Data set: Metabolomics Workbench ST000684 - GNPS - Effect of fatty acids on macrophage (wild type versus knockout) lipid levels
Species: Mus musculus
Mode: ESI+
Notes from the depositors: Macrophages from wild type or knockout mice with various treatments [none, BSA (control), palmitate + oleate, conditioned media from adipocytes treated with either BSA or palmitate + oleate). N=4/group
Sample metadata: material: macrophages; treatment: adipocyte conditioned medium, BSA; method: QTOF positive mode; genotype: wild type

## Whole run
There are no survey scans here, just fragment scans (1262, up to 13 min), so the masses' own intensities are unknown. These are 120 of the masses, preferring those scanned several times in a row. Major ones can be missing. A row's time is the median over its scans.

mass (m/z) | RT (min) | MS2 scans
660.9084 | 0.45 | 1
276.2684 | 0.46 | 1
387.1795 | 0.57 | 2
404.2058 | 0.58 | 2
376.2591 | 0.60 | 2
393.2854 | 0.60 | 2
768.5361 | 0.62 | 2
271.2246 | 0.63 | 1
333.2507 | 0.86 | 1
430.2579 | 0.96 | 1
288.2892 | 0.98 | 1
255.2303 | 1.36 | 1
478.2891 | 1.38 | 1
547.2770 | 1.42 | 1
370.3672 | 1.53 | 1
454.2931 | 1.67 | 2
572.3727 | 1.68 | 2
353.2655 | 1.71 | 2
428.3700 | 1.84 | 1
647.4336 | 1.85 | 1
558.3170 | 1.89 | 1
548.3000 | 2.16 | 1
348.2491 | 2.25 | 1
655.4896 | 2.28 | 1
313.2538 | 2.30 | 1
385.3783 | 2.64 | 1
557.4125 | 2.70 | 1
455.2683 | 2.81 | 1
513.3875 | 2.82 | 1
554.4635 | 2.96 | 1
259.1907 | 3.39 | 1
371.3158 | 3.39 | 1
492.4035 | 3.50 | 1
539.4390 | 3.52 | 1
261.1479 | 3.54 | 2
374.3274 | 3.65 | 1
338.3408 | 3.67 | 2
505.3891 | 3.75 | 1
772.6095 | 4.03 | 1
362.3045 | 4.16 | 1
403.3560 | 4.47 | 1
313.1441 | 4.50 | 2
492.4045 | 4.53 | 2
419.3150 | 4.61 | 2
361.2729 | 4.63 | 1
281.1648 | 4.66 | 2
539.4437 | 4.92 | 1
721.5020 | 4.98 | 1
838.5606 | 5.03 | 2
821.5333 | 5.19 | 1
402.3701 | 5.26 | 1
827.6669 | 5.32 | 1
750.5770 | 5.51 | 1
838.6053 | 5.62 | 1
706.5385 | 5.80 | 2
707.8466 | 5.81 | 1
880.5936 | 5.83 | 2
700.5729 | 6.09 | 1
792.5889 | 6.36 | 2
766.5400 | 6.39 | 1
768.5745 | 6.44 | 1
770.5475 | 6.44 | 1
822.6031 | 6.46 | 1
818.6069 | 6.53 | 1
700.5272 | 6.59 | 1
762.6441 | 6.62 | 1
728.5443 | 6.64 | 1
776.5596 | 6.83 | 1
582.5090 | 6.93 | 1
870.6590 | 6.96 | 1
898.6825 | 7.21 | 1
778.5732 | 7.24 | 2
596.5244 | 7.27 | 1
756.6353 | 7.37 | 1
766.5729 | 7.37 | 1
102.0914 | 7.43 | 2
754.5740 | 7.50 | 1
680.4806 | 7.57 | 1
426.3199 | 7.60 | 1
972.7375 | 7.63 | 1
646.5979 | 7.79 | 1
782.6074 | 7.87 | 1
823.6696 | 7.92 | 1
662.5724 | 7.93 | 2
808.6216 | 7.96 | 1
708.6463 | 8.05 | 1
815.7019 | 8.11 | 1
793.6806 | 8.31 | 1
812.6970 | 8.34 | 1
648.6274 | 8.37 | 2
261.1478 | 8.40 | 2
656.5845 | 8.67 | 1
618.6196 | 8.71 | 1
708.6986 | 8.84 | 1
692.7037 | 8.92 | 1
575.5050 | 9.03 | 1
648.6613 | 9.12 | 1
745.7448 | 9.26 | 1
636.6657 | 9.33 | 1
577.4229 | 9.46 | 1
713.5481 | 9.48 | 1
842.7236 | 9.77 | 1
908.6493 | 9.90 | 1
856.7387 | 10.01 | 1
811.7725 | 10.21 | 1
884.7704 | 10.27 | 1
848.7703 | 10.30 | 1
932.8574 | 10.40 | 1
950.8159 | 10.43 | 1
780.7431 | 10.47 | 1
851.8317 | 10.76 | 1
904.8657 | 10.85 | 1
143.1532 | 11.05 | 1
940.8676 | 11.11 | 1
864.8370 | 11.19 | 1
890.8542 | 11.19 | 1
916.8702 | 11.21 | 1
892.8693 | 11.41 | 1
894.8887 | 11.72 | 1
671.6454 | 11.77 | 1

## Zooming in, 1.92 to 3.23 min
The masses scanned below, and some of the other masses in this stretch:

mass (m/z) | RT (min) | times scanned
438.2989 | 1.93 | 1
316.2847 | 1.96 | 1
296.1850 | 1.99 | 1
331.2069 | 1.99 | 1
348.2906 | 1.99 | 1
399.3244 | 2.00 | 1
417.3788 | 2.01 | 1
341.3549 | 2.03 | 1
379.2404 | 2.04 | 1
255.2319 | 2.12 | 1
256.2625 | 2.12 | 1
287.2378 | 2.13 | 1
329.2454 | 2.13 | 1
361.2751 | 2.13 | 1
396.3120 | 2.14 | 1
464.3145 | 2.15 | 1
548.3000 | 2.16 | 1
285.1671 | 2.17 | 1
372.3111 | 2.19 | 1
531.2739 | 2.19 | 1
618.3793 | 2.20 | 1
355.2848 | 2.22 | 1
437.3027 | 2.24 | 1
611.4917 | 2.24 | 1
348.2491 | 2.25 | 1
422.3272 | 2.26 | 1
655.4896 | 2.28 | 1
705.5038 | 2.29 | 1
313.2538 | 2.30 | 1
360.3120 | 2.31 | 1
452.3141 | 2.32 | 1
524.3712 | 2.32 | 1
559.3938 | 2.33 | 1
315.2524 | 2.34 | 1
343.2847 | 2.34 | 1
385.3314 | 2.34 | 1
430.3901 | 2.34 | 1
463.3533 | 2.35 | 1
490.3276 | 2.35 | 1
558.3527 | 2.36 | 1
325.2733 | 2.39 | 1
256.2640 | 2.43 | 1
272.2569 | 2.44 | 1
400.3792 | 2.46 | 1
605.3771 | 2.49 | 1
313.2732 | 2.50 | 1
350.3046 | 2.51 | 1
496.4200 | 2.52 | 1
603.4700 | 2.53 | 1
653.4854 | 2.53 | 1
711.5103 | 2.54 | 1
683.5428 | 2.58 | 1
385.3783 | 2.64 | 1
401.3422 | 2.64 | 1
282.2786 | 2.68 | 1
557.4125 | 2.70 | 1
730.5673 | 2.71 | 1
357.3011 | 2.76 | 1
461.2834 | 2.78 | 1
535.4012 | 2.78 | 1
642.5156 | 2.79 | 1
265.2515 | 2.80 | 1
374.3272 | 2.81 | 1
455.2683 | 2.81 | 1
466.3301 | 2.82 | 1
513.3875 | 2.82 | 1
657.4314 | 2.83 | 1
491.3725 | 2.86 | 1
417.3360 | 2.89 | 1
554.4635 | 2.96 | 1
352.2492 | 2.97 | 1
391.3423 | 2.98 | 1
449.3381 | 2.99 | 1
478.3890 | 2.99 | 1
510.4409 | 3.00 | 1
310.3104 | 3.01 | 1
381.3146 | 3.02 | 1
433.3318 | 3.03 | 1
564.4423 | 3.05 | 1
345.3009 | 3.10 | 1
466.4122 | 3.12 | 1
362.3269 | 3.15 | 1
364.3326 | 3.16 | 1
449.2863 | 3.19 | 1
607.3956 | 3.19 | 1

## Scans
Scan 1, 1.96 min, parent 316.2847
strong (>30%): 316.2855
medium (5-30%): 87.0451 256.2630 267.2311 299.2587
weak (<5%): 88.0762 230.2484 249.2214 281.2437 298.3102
The ion is C18H38NO3+.
Fragment ions: 88.0762 C4H10NO+ | 230.2484 C14H32NO+ (C4H6O2 lost) | 249.2214 C17H29O+ | 256.2630 C16H34NO+ (C2H4O2 lost) | 267.2311 C17H31O2+ | 299.2587 C18H35O3+ (NH3 lost) | 316.2855 C18H38NO3+ (precursor)
Chance of each structure for C18H37NO3 [M+H]+: 2-[dodecyl(2-hydroxyethyl)amino]ethyl acetate, CCCCCCCCCCCCN(CCO)CCOC(C)=O: 0.26 | other: 0.74

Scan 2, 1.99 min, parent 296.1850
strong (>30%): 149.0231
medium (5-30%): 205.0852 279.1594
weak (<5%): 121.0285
Likely Dibutyl phthalate, CCCCOC(=O)c1ccccc1C(=O)OCCCC or a close isomer (C16H22O4, [M+NH4]+). Likely class: Benzene and substituted derivatives.
Fragment ions: 149.0231 C8H5O3+ | 279.1594 C16H23O4+ (NH3 lost)
Chance of each structure for C16H22O4 [M+NH4]+: Dibutyl phthalate, CCCCOC(=O)c1ccccc1C(=O)OCCCC: 0.45 | Diisobutyl phthalate, CC(C)COC(=O)c1ccccc1C(=O)OCC(C)C: 0.03 | other: 0.52

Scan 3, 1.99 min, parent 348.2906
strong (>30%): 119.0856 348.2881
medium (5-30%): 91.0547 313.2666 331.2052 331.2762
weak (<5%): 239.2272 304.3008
The ion is C22H38NO2+.
Fragment ions: 91.0547 C7H7+ | 119.0856 C9H11+ | 304.3008 C21H38N+ (CO2 lost) | 348.2881 C22H38NO2+ (precursor)

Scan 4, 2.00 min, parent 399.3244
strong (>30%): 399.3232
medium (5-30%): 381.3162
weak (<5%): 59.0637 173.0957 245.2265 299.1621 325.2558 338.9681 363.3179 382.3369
Ion formula probably C27H43O2+. Likely class: Steroids and steroid derivatives.
Fragment ions: 173.0957 C12H13O+ | 245.2265 C18H29+ | 381.3162 C27H41O+ (H2O lost) | 399.3232 C27H43O2+ (precursor)
Chance of each structure: Calcitriol, C=C1C(=CC=C2CCCC3(C)C2CCC3C(C)CCCC(C)(C)O)CC(O)CC1O as [M+H-H2O]+: 0.27 | Tacalcitol, C=C1C(=CC=C2CCCC3(C)C2CCC3C(C)CCC(O)C(C)C)CC(O)CC1O as [M+H-H2O]+: 0.09 | C=C1CC(=O)C(O)CC1=CC=C1CCCC2(C)C1CCC2C(C)CCCC(C)C as [M+H]+: 0.07 | other: 0.57

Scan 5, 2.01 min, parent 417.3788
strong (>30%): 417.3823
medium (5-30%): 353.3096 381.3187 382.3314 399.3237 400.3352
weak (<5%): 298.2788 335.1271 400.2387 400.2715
No annotation.

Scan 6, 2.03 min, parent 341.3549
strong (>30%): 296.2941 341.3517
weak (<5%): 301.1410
Likely formula C21H44N2O ([M+H]+, ion C21H45N2O+).
Fragment ions: 296.2941 C19H38NO+ (C2H7N lost) | 341.3517 C21H45N2O+ (precursor)
Chance of each structure for C21H44N2O [M+H]+: N-[3-(dimethylamino)propyl]hexadecanamide, CCCCCCCCCCCCCCCC(=O)NCCCN(C)C: 0.46 | other: 0.54

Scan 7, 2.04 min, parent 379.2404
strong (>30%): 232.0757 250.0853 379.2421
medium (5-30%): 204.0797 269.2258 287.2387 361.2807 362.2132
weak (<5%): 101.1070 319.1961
[M+NH4]+ of C24H27NO2; best candidate, uncertain: Octocrylene, CCCCC(CC)COC(=O)C(C#N)=C(c1ccccc1)c1ccccc1. Likely class: Benzene and substituted derivatives.
Fragment ions: 204.0797 C15H10N+ | 250.0853 C16H12NO2+ | 269.2258 C20H29+ | 362.2132 C24H28NO2+ (NH3 lost) | 379.2421 C24H31N2O2+ (precursor)
Chance of each structure for C24H27NO2 [M+NH4]+: Octocrylene, CCCCC(CC)COC(=O)C(C#N)=C(c1ccccc1)c1ccccc1: 0.64 | octyl 2-cyano-3,3-diphenylprop-2-enoate, CCCCCCCCOC(=O)C(C#N)=C(c1ccccc1)c1ccccc1: 0.19 | octan-2-yl 2-cyano-3,3-diphenylprop-2-enoate, CCCCCCC(C)OC(=O)C(C#N)=C(c1ccccc1)c1ccccc1: 0.03 | other: 0.14

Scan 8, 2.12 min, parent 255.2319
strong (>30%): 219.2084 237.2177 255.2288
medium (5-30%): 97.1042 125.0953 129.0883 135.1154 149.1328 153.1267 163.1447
No annotation.

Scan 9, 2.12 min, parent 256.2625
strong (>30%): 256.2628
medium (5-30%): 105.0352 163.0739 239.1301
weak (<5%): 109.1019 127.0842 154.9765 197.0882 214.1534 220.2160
Unknown.

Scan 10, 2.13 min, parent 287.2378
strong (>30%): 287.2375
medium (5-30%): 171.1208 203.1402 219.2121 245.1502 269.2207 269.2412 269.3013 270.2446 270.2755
The ion is C20H31O+. This scan alone may not settle the call.

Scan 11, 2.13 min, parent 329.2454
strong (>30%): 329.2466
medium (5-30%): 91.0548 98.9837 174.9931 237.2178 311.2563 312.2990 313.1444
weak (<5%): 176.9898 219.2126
Ion formula probably C20H34NaO2+.

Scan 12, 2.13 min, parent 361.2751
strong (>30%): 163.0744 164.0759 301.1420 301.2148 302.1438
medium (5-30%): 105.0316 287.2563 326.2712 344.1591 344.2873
Ion formula probably C23H37O3+. This scan alone may not settle the call.

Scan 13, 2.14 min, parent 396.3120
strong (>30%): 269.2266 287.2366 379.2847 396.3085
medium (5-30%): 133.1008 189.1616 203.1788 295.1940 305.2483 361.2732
A weak lead: MG 20:4, C23H38O4, [M+NH4]+.
Fragment ions: 133.1008 C10H13+ | 203.1788 C15H23+ | 269.2266 C20H29+ | 287.2366 C20H31O+ | 305.2483 C20H33O2+ (C3H9NO2 lost) | 361.2732 C23H37O3+ (H2O + NH3 lost) | 379.2847 C23H39O4+ (NH3 lost) | 396.3085 C23H42NO4+ (precursor)

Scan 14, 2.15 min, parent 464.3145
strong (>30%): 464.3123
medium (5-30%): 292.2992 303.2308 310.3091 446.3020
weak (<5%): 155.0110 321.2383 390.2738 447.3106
Lipid LPE O-18:2 (C23H46NO6P, [M+H]+); chains and positions are not fixed.
Fragment ions: 155.0110 C3H8O5P+ | 292.2992 C20H38N+ | 303.2308 C20H31O2+ | 310.3091 C20H40NO+ | 446.3020 C23H45NO5P+ (H2O lost) | 464.3123 C23H47NO6P+ (precursor)

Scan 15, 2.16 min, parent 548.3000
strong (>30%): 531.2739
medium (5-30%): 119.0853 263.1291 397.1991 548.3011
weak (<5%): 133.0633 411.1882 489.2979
Likely formula C33H38O6 ([M+NH4]+, ion C33H42NO6+).
Fragment ions: 119.0853 C9H11+ | 263.1291 C15H19O4+ | 397.1991 C24H29O5+ | 531.2739 C33H39O6+ (NH3 lost) | 548.3011 C33H42NO6+ (precursor)

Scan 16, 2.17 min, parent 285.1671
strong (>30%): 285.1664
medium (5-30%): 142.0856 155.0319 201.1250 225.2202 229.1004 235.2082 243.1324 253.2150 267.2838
Not annotated.

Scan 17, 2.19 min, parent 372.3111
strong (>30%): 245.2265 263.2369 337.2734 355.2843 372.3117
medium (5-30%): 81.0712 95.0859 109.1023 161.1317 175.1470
The ion is C21H42NO4+. Likely class: Fatty Acyls.
Fragment ions: 95.0859 C7H11+ | 161.1317 C12H17+ | 175.1470 C13H19+ | 245.2265 C18H29+ | 263.2369 C18H31O+ | 337.2734 C21H37O3+ (H2O + NH3 lost) | 355.2843 C21H39O4+ (NH3 lost) | 372.3117 C21H42NO4+ (precursor)

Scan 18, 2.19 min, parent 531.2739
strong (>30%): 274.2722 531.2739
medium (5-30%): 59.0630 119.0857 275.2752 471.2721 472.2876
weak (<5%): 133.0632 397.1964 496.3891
Elutes with scan 15, and together they fit one molecule, C33H38O6, as [M+NH4]+ there and [M+H]+ here. That would make the ion C33H39O6+.

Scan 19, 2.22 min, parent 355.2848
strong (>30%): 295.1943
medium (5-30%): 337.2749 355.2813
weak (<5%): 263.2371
Ion formula probably C21H39O4+. This scan alone may not settle the call. Some main peaks are unassigned, so the spectrum may be mixed.

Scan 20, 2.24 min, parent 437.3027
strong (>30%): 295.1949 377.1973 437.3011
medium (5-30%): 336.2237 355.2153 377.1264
Ion formula probably C27H42NaO3+. Another ion of the same compound would help confirm this. Some main peaks are unassigned, so the spectrum may be mixed.

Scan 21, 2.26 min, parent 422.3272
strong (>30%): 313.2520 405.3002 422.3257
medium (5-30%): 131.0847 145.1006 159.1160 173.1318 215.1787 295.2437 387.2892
The ion is C25H44NO4+. Likely class: Glycerolipids.
Fragment ions: 131.0847 C10H11+ | 145.1006 C11H13+ | 159.1160 C12H15+ | 173.1318 C13H17+ | 215.1787 C16H23+ | 313.2520 C22H33O+ | 387.2892 C25H39O3+ (H2O + NH3 lost) | 405.3002 C25H41O4+ (NH3 lost) | 422.3257 C25H44NO4+ (precursor)

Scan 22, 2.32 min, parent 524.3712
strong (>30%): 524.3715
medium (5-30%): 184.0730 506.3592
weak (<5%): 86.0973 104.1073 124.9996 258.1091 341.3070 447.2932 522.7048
lysophosphatidylcholine; LPC 18:0; C26H54NO7P; [M+H]+.
Fragment ions: 104.1073 C5H14NO+ | 124.9996 C2H6O4P+ | 184.0730 C5H15NO4P+ | 506.3592 C26H53NO6P+ (H2O lost) | 524.3715 C26H55NO7P+ (precursor)

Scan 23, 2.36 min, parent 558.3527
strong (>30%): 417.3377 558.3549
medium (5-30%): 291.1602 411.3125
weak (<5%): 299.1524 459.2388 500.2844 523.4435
lysophosphatidylethanolamine; LPE 24:4; C29H52NO7P; [M+H]+.
Fragment ions: 291.1602 C17H23O4+ | 417.3377 C27H45O3+ | 558.3549 C29H53NO7P+ (precursor)

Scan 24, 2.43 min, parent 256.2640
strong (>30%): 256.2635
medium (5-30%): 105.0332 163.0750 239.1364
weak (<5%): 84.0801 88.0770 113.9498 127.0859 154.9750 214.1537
Ion formula probably C16H34NO+.

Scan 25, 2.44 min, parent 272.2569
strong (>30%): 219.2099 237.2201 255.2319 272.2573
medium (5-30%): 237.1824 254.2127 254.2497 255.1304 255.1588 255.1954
The ion is C16H34NO2+.
Fragment ions: 219.2099 C16H27+ (2 H2O + NH3 lost) | 237.2201 C16H29O+ (H2O + NH3 lost) | 255.2319 C16H31O2+ (NH3 lost) | 272.2573 C16H34NO2+ (precursor)

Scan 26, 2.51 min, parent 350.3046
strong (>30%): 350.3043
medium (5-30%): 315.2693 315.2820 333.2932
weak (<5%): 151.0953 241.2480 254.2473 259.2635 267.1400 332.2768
Ion formula probably C22H40NO2+.

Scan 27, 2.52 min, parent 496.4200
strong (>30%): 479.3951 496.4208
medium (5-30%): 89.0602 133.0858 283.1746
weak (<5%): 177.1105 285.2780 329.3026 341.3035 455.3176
Likely formula C26H54O7 ([M+NH4]+, ion C26H58NO7+). Likely class: Organooxygen compounds.
Fragment ions: 283.1746 C12H27O7+ | 479.3951 C26H55O7+ (NH3 lost) | 496.4208 C26H58NO7+ (precursor)

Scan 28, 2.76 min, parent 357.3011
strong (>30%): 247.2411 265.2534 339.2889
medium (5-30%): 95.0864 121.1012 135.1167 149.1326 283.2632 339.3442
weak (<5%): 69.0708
The ion is C21H41O4+. Likely class: Glycerolipids.
Fragment ions: 69.0708 C5H9+ | 95.0864 C7H11+ | 121.1012 C9H13+ | 135.1167 C10H15+ | 149.1326 C11H17+ | 247.2411 C18H31+ | 265.2534 C18H33O+ (C3H8O3 lost) | 283.2632 C18H35O2+ (C3H6O2 lost) | 339.2889 C21H39O3+ (H2O lost)

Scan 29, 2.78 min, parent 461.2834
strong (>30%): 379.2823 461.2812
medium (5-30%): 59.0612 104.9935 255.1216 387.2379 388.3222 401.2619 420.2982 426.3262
Mass differences fit C2H4O2 to 401.2619. Fragments with one fitting formula: 59.0612 C2H7N2+.

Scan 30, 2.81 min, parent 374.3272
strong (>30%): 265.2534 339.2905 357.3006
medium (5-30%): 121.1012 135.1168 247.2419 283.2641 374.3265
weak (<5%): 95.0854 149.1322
Lipid MG 18:1 (C21H40O4, [M+NH4]+); chains and positions are not fixed.
Fragment ions: 95.0854 C7H11+ | 121.1012 C9H13+ | 135.1168 C10H15+ | 149.1322 C11H17+ | 247.2419 C18H31+ | 265.2534 C18H33O+ | 283.2641 C18H35O2+ (C3H9NO2 lost) | 339.2905 C21H39O3+ (H2O + NH3 lost) | 357.3006 C21H41O4+ (NH3 lost) | 374.3265 C21H44NO4+ (precursor)

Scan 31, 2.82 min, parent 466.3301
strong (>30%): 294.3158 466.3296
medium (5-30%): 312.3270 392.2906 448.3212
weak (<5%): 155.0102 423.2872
Likely formula C23H48NO6P ([M+H]+, ion C23H49NO6P+). Likely class: Glycerophospholipids.
Fragment ions: 294.3158 C20H40N+ | 312.3270 C20H42NO+ | 392.2906 C20H43NO4P+ (C3H6O2 lost) | 423.2872 C21H44O6P+ (C2H5N lost) | 466.3296 C23H49NO6P+ (precursor)

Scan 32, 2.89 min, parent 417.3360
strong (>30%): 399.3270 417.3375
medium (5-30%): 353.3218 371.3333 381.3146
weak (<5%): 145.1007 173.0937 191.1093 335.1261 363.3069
Likely formula C27H44O3 ([M+H]+, ion C27H45O3+). Likely class: Steroids and steroid derivatives.
Fragment ions: 145.1007 C11H13+ | 353.3218 C26H41+ (CH2O2 + H2O lost) | 381.3146 C27H41O+ (2 H2O lost) | 399.3270 C27H43O2+ (H2O lost) | 417.3375 C27H45O3+ (precursor)
Chance of each structure for C27H44O3 [M+H]+: DHCEO, CC(C)CCCC(C)C1CCC2C3=CC(=O)C4(O)CC(O)CCC4(C)C3CCC21C: 0.06 | CC(C)CCCC(C)C1CCC2C3CC(=O)C4CC(=O)C(O)CC4(C)C3CCC12C: 0.06 | CC(C)CCCC(C)C1CCC2C3C(=O)C(=O)C4CC(O)CCC4(C)C3CCC12C: 0.06 | 2,22,25-trideoxyecdysone, CC(C)CCCC(C)C1CCC2(O)C3=CC(=O)C4CC(O)CCC4(C)C3CCC12C: 0.05 | other: 0.77

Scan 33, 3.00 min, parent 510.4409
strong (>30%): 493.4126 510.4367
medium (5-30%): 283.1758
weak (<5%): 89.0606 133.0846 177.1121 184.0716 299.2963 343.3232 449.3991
Formula candidates: C33H56N3O+ 0.76. The first would be C33H55N3O as [M+H]+. Mass differences fit NH3 to 493.4126.

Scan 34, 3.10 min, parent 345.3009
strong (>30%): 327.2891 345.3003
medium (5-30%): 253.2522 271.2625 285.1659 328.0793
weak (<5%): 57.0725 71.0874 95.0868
The ion is C20H41O4+. Likely class: Glycerolipids.
Fragment ions: 253.2522 C17H33O+ (C3H8O3 lost) | 271.2625 C17H35O2+ (C3H6O2 lost) | 327.2891 C20H39O3+ (H2O lost) | 345.3003 C20H41O4+ (precursor)

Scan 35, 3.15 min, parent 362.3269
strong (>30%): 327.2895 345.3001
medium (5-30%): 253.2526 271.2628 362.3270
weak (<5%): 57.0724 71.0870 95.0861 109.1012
Probably MG 17:0, C20H40O4, as [M+NH4]+.
Fragment ions: 95.0861 C7H11+ | 253.2526 C17H33O+ | 271.2628 C17H35O2+ (C3H9NO2 lost) | 327.2895 C20H39O3+ (H2O + NH3 lost) | 345.3001 C20H41O4+ (NH3 lost) | 362.3270 C20H44NO4+ (precursor)

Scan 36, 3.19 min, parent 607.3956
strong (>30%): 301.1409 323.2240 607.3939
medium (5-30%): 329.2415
Formula candidates: C33H55N2O8+ 0.13.

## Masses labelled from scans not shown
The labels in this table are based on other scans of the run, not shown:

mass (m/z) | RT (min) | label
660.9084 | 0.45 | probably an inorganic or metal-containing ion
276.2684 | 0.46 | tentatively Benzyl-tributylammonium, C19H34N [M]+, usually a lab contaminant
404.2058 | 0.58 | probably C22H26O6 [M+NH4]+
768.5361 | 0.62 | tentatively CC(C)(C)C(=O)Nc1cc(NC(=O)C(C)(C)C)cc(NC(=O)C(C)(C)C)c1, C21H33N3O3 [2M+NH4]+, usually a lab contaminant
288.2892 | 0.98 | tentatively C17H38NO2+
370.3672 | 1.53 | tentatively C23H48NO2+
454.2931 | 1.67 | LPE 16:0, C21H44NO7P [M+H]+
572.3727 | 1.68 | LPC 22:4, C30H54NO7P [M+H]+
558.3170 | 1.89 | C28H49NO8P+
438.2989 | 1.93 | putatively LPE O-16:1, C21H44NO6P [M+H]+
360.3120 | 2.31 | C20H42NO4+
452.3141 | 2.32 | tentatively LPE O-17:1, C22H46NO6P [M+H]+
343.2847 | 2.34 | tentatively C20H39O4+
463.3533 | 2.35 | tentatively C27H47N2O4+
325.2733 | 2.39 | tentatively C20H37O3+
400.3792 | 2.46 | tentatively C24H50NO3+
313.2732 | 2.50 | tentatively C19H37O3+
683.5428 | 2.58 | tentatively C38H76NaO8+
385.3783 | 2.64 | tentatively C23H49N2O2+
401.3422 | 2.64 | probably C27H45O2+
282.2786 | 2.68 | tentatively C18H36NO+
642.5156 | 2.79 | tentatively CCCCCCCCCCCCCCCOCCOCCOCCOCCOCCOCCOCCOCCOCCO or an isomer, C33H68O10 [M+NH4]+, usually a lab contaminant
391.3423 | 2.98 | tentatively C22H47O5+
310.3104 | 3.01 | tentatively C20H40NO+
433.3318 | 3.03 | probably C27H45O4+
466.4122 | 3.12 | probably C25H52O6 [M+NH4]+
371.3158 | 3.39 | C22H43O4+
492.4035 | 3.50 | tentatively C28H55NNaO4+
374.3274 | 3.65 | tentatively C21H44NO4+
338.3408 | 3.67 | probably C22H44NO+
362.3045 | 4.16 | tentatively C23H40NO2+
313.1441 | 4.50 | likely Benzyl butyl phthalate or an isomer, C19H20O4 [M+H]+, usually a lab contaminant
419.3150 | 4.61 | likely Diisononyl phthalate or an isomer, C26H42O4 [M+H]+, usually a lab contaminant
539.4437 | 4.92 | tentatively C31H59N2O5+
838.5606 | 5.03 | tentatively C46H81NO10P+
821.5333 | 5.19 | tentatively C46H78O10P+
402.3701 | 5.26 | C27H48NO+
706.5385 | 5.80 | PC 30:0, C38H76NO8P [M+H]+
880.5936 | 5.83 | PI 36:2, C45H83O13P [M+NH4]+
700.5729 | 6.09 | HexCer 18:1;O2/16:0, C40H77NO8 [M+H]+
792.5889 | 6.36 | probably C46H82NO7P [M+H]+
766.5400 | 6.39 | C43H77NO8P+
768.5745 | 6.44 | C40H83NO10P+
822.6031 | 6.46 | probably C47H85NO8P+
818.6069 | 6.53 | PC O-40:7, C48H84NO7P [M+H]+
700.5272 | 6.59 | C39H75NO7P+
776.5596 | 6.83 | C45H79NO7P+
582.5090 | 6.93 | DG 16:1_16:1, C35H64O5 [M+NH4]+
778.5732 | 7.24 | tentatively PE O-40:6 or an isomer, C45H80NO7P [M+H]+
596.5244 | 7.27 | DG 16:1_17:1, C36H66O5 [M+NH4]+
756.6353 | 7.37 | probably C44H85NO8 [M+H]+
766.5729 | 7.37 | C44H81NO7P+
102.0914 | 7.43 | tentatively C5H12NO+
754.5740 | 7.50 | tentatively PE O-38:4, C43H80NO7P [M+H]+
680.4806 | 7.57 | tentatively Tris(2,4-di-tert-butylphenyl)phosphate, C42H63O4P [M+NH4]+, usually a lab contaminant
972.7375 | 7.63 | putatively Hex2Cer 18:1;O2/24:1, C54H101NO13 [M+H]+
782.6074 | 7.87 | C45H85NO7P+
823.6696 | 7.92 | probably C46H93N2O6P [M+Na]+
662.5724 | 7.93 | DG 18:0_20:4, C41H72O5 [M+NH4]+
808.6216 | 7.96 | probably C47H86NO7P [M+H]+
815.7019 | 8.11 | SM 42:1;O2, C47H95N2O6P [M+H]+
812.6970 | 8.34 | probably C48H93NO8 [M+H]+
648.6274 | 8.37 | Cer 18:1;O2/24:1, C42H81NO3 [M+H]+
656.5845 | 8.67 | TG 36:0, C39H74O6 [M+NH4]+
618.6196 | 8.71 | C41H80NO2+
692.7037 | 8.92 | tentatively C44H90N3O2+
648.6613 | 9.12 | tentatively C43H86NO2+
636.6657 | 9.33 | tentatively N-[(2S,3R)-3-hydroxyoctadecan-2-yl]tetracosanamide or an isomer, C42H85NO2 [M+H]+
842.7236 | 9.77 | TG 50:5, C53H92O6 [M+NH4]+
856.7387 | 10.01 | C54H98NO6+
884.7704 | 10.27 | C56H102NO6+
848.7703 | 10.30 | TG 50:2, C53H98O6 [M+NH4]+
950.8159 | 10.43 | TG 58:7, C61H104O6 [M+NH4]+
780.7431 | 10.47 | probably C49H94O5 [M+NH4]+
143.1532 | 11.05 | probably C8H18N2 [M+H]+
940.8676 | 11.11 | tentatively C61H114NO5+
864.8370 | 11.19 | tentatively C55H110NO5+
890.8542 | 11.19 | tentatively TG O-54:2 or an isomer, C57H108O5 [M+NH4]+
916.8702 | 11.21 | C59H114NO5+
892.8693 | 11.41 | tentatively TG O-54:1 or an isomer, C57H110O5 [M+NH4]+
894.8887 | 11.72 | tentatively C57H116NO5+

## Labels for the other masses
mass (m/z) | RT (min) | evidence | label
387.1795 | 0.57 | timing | probably [M+H]+ of the molecule that gives 404.2058 (C22H26O6)
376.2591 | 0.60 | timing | probably [M+H]+ of the molecule that gives 768.5361 (C21H33N3O3), usually a lab contaminant
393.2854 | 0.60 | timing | probably [M+NH4]+ of the molecule that gives 768.5361 (C21H33N3O3), usually a lab contaminant
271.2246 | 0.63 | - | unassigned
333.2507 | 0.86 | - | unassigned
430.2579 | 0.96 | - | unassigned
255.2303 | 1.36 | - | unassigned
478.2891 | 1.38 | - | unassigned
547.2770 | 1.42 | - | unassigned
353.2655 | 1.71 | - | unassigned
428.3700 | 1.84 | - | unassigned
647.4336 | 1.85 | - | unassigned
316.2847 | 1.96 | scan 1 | C18H38NO3+
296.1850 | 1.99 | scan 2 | likely Dibutyl phthalate or an isomer, C16H22O4 [M+NH4]+, usually a lab contaminant
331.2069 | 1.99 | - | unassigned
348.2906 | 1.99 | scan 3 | C22H38NO2+
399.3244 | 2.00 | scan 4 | tentatively C27H43O2+
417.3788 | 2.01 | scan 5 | unassigned
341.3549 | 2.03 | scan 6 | probably C21H44N2O [M+H]+
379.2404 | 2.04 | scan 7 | tentatively Octocrylene, C24H27NO2 [M+NH4]+, usually a lab contaminant
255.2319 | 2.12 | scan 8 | unassigned
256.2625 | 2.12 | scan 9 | unassigned
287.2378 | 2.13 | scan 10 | probably C20H31O+
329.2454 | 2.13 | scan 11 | tentatively C20H34NaO2+
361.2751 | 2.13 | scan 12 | tentatively C23H37O3+
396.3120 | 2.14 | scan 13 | tentatively MG 20:4, C23H38O4 [M+NH4]+
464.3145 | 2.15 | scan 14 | LPE O-18:2, C23H46NO6P [M+H]+
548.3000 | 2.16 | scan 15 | probably C33H38O6 [M+NH4]+
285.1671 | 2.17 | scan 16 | unassigned
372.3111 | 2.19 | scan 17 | C21H42NO4+
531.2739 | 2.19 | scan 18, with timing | probably [M+H]+ of the molecule that gives 548.3000 (C33H38O6)
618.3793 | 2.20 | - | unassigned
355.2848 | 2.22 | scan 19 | tentatively C21H39O4+ (the spectrum may be mixed)
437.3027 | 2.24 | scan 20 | tentatively C27H42NaO3+ (the spectrum may be mixed)
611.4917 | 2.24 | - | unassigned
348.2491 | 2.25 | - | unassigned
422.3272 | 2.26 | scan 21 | C25H44NO4+
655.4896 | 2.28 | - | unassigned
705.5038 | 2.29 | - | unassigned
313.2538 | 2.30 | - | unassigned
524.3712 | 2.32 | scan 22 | LPC 18:0, C26H54NO7P [M+H]+
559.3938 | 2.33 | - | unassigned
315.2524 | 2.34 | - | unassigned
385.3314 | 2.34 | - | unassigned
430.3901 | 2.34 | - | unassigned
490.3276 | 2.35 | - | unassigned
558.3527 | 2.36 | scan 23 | LPE 24:4, C29H52NO7P [M+H]+
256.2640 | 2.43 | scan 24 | tentatively C16H34NO+
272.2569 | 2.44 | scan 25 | C16H34NO2+
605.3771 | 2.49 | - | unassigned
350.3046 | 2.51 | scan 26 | tentatively C22H40NO2+
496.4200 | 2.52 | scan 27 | probably C26H54O7 [M+NH4]+
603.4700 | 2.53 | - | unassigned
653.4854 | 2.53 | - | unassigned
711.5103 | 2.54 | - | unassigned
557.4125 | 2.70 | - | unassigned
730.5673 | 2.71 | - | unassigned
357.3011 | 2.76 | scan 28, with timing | probably [M+H]+ of the molecule that gives 374.3272 (MG 18:1)
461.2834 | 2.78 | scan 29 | unassigned
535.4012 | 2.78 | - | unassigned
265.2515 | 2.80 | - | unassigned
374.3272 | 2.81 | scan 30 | MG 18:1, C21H40O4 [M+NH4]+
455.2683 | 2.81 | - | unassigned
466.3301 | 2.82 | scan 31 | probably C23H48NO6P [M+H]+
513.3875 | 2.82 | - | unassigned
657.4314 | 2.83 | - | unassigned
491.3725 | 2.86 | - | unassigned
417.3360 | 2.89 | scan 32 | probably C27H44O3 [M+H]+
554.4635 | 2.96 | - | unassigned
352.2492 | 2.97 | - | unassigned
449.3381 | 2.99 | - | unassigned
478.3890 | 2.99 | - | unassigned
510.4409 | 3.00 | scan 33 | unassigned
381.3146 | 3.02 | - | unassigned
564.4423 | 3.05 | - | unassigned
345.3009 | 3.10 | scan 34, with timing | probably [M+H]+ of the molecule that gives 362.3269 (likely MG 17:0)
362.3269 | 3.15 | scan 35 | likely MG 17:0, C20H40O4 [M+NH4]+
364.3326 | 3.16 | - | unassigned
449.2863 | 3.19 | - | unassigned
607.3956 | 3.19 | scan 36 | unassigned
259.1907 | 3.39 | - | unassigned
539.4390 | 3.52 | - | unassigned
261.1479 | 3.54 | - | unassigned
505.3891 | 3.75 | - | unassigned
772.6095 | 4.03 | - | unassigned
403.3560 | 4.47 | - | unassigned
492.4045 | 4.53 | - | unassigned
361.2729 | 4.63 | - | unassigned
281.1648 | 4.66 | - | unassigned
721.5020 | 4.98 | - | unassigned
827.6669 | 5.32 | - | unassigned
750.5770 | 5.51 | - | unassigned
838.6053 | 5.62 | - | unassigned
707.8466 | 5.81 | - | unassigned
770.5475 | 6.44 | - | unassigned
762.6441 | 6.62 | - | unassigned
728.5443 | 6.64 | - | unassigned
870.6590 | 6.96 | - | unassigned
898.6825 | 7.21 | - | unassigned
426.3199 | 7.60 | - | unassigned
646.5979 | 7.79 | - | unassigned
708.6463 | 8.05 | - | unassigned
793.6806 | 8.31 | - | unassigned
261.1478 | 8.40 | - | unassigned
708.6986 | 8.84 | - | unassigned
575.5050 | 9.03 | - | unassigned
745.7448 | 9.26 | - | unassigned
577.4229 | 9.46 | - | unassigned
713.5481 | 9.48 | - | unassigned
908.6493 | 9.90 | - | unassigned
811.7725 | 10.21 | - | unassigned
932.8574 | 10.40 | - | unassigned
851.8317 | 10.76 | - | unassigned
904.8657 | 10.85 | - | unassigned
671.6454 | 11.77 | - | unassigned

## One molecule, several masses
- At 0.58 min, 2 masses probably come from one molecule, C22H26O6: 404.2058 [M+NH4]+ and 387.1795 [M+H]+.
- At 0.62 min, 3 masses probably come from one molecule, tentatively CC(C)(C)C(=O)Nc1cc(NC(=O)C(C)(C)C)cc(NC(=O)C(C)(C)C)c1 (C21H33N3O3), usually a lab contaminant: 768.5361 [2M+NH4]+, 376.2591 [M+H]+ and 393.2854 [M+NH4]+.
- At 2.16 min, 2 masses probably come from one molecule, C33H38O6: 548.3000 [M+NH4]+ and 531.2739 [M+H]+.
- At 2.81 min, 2 masses probably come from one molecule, MG 18:1 (C21H40O4): 374.3272 [M+NH4]+ and 357.3011 [M+H]+.
- At 3.15 min, 2 masses probably come from one molecule, likely MG 17:0 (C20H40O4): 362.3269 [M+NH4]+ and 345.3009 [M+H]+.